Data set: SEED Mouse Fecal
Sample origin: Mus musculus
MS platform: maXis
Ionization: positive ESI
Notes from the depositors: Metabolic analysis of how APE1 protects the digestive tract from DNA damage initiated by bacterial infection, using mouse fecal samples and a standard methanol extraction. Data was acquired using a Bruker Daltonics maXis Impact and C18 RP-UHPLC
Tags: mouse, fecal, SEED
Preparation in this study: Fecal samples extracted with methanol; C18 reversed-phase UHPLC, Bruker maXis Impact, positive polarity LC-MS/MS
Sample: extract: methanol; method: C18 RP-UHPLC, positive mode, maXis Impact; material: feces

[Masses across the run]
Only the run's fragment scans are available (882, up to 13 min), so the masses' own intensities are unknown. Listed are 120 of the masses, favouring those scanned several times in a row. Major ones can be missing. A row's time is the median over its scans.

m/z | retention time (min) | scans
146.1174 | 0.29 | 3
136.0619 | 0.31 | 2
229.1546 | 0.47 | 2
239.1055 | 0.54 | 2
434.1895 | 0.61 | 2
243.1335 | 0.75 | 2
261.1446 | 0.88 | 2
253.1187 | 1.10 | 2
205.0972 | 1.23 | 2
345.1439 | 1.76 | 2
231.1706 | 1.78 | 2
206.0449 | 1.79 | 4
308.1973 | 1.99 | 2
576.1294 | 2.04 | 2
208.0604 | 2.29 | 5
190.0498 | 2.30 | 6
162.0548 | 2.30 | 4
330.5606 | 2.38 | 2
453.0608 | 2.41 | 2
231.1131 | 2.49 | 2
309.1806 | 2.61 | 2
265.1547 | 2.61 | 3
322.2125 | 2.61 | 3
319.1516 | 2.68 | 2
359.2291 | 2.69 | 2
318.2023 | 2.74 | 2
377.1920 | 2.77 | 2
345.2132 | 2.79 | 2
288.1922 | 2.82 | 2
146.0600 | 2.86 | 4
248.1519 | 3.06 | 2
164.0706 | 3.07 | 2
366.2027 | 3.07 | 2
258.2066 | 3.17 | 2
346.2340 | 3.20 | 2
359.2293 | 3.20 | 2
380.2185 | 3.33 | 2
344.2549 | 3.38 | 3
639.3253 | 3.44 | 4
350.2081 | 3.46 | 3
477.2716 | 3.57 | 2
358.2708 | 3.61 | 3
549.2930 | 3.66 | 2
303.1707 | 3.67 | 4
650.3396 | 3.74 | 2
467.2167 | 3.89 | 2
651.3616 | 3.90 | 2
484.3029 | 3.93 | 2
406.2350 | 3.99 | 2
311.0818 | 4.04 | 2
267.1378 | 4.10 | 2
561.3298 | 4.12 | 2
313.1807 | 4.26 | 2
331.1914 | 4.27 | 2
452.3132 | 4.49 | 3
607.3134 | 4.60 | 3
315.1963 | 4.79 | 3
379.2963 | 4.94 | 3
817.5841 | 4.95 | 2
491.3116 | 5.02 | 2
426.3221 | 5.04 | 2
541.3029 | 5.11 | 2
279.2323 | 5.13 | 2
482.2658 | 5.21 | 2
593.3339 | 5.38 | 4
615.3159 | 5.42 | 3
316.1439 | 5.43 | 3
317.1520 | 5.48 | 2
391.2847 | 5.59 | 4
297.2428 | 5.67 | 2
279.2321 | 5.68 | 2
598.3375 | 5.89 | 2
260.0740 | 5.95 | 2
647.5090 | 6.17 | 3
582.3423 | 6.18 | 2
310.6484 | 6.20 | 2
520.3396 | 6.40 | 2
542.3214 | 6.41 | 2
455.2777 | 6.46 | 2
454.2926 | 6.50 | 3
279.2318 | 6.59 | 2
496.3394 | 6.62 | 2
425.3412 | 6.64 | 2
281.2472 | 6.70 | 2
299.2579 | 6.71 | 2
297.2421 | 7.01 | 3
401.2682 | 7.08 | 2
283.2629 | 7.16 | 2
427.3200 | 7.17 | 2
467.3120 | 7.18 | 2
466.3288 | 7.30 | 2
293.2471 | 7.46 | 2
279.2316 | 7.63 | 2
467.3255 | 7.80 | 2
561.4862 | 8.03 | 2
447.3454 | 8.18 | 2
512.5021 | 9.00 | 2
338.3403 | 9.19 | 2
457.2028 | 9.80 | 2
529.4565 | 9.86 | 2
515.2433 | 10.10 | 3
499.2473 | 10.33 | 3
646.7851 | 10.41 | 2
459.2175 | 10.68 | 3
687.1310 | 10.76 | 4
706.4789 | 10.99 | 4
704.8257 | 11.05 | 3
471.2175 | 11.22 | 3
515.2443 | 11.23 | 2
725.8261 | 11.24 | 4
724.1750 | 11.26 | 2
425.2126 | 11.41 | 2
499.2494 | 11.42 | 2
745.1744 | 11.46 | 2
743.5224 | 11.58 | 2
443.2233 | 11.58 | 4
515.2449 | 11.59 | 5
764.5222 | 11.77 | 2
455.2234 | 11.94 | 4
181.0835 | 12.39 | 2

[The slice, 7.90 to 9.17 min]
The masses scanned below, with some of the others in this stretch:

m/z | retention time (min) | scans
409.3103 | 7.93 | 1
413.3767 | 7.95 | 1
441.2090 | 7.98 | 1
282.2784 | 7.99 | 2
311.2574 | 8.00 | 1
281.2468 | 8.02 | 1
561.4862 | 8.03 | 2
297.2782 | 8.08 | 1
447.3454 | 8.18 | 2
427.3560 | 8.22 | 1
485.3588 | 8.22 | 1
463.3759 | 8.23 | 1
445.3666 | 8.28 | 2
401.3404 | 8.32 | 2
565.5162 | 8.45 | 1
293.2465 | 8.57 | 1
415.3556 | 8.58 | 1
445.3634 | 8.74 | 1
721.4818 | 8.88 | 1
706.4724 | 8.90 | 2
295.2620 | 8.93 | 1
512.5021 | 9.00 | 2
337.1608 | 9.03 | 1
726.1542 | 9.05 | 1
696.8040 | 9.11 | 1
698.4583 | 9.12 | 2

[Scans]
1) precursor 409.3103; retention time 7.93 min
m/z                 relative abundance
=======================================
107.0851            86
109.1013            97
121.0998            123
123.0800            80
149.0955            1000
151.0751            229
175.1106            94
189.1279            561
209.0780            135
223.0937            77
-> Tentative composition C28H41O2+. (p = 0.80).
Peak assignments: 107.0851 C8H11+; 109.1013 C8H13+; 123.0800 C8H11O+; 149.0955 C10H13O+; 151.0751 C9H11O2+; 189.1279 C13H17O+

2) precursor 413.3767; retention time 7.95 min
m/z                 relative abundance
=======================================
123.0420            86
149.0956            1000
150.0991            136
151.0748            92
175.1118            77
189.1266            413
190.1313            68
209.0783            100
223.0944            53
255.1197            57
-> Likely alpha-Tocopherol, Cc1c(C)c2c(c(C)c1O)CCC(C)(CCCC(C)CCCC(C)CCCC(C)C)O2 or a close isomer (C29H50O2, [M+H-H2O]+). This scan alone may not settle the call. (p = 0.87).
Peak assignments: 149.0956 C10H13O+; 175.1118 C12H15O+; 189.1266 C13H17O+

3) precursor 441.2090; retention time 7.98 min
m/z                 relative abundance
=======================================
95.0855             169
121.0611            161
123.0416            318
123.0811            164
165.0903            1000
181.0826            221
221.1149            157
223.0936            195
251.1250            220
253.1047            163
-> By mass alone: 123.0811 C8H11O+, 95.0855 C7H11+.

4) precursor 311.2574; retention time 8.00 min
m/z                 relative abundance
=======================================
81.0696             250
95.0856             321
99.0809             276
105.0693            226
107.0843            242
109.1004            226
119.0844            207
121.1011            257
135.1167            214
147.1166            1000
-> A weak lead: FA 18:2;O methyl ester, C19H34O3, [M+H]+. (p = 0.51).
Peak assignments: 81.0696 C6H9+; 95.0856 C7H11+; 99.0809 C6H11O+; 105.0693 C8H9+; 109.1004 C8H13+; 121.1011 C9H13+; 135.1167 C10H15+; 147.1166 C11H15+

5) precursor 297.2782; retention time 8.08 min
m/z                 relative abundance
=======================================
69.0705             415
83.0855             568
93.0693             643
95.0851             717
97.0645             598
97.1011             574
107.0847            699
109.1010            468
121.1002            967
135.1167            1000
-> Ion C19H37O2+, likely [M+H]+ of C19H36O2; structure open. (p = 0.81). Likely class: Fatty Acyls.
Peak assignments: 69.0705 C5H9+; 83.0855 C6H11+; 93.0693 C7H9+; 95.0851 C7H11+; 97.0645 C6H9O+; 97.1011 C7H13+; 107.0847 C8H11+; 109.1010 C8H13+; 121.1002 C9H13+; 135.1167 C10H15+

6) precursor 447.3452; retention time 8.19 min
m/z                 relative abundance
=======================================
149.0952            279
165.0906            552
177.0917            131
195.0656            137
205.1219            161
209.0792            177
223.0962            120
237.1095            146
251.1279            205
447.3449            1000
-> Tentative composition C26H48NaO4+. This scan alone may not settle the call. (p = 0.83).
Candidates for C26H48O4 [M+Na]+, with the chance of each: 17% DINCH, CC(C)CCCCCCOC(=O)C1CCCCC1C(=O)OCCCCCCC(C)C; 83% none of these
Peak assignments: 149.0952 C10H13O+; 165.0906 C10H13O2+; 177.0917 C11H13O2+; 205.1219 C13H17O2+; 209.0792 C9H14NaO4+; 237.1095 C11H18NaO4+; 447.3449 C26H48NaO4+ (precursor)

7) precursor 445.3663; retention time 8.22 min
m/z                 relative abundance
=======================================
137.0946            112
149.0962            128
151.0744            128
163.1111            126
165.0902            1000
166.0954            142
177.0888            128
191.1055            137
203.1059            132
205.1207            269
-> Tentative composition C29H49O3+. (p = 0.86). Likely class: Prenol lipids.
Peak assignments: 149.0962 C10H13O+; 151.0744 C9H11O2+; 163.1111 C11H15O+; 165.0902 C10H13O2+; 191.1055 C12H15O2+; 203.1059 C13H15O2+

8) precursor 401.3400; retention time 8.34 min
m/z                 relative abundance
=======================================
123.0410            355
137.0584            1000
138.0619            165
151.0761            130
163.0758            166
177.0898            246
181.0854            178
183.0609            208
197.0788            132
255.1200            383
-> Tentative composition C27H45O2+. This scan alone may not settle the call. Some main peaks are unassigned, so the spectrum may be mixed.

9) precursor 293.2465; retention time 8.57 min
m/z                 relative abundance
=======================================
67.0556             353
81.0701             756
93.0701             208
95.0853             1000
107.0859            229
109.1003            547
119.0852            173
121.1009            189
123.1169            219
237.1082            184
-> A weak lead: FA 18:3 methyl ester, C19H32O2, [M+H]+. (p = 0.82).
Peak assignments: 81.0701 C6H9+; 93.0701 C7H9+; 95.0853 C7H11+; 107.0859 C8H11+; 109.1003 C8H13+; 119.0852 C9H11+; 121.1009 C9H13+; 123.1169 C9H15+

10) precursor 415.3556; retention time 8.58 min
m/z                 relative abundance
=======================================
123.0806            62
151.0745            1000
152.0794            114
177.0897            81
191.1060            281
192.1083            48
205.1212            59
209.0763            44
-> Tentative composition C28H47O2+. (p = 0.87). Likely class: Prenol lipids.
Candidates for C28H46O2 [M+H]+, with the chance of each: 28% CC(C)=CCCC(C)CCCC(C)CCCC1(C)CCc2cc(O)c(C)c(C)c2O1; 13% CC(C)=CCCC(C)CCCC(C)CCCC1(C)CCc2c(C)c(O)cc(C)c2O1; 59% none of these
Peak assignments: 123.0806 C8H11O+; 151.0745 C9H11O2+; 191.1060 C12H15O2+; 205.1212 C13H17O2+

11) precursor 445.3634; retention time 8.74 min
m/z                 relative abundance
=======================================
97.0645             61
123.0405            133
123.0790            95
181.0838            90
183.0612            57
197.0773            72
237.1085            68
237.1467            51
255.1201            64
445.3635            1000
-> Unknown.

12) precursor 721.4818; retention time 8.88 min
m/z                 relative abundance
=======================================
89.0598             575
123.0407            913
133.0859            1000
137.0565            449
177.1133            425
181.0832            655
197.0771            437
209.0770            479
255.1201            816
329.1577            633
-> By mass alone: 133.0859 C6H13O3+, 89.0598 C4H9O2+.

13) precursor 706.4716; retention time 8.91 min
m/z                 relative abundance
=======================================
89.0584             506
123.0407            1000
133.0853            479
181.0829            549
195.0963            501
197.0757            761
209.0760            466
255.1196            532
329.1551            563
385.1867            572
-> No confident match or formula.

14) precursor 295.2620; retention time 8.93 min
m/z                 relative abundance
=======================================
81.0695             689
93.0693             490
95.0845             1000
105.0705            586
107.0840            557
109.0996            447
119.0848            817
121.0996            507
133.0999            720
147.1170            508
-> Ion C19H35O2+, likely [M+H]+ of C19H34O2; structure open. (p = 0.82). Likely class: Fatty Acyls.
Peak assignments: 81.0695 C6H9+; 93.0693 C7H9+; 95.0845 C7H11+; 105.0705 C8H9+; 119.0848 C9H11+; 147.1170 C11H15+

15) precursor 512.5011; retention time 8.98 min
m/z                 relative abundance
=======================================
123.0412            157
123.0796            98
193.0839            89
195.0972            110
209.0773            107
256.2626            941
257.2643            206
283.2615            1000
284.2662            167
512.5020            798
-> Tentative composition C32H66NO3+. This scan alone may not settle the call. (p = 0.71).
Peak assignments: 123.0796 C8H11O+; 256.2626 C16H34NO+; 283.2615 C18H35O2+; 512.5020 C32H66NO3+ (precursor)

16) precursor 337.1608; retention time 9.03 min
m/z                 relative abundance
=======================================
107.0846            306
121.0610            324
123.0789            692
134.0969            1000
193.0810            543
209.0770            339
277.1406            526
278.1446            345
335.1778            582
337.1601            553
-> Losses from the precursor: C2H4O2 to 277.1406. By mass alone: 134.0969 C9H12N+, 107.0846 C8H11+.

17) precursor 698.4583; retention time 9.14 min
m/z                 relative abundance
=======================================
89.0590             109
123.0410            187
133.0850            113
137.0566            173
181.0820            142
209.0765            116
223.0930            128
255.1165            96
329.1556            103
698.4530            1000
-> By mass alone: 89.0590 C4H9O2+.

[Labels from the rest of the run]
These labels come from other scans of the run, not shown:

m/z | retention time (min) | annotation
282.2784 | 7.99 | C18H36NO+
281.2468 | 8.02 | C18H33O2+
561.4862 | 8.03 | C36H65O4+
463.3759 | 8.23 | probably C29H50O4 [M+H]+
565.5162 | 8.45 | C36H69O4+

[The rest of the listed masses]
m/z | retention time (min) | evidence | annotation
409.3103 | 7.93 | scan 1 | tentatively C28H41O2+
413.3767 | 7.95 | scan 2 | likely alpha-Tocopherol or an isomer, C29H50O2 [M+H-H2O]+
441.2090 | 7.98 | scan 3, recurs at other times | unknown (perhaps background, or a peak's tail)
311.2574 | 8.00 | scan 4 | tentatively FA 18:2;O methyl ester, C19H34O3 [M+H]+
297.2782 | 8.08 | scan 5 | probably C19H36O2 [M+H]+
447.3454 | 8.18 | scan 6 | tentatively C26H48NaO4+
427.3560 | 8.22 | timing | probably [M+H-2H2O]+ of the molecule that gives 463.3759 (C29H50O4)
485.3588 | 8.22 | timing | probably [M+Na]+ of the molecule that gives 463.3759 (C29H50O4)
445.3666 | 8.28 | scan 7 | tentatively C29H49O3+
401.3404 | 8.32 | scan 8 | tentatively C27H45O2+ (the spectrum may be mixed)
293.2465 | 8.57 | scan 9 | tentatively FA 18:3 methyl ester, C19H32O2 [M+H]+
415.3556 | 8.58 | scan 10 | tentatively C28H47O2+
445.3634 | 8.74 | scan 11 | unknown
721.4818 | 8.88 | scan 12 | unknown
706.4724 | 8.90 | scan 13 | unknown
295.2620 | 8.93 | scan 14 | probably C19H34O2 [M+H]+
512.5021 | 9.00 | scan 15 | tentatively C32H66NO3+
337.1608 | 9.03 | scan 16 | unknown
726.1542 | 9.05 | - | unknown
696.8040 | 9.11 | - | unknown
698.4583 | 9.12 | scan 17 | unknown

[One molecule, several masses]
- At 8.23 min, 3 masses probably come from one molecule, C29H50O4: 463.3759 [M+H]+, 485.3588 [M+Na]+ and 427.3560 [M+H-2H2O]+.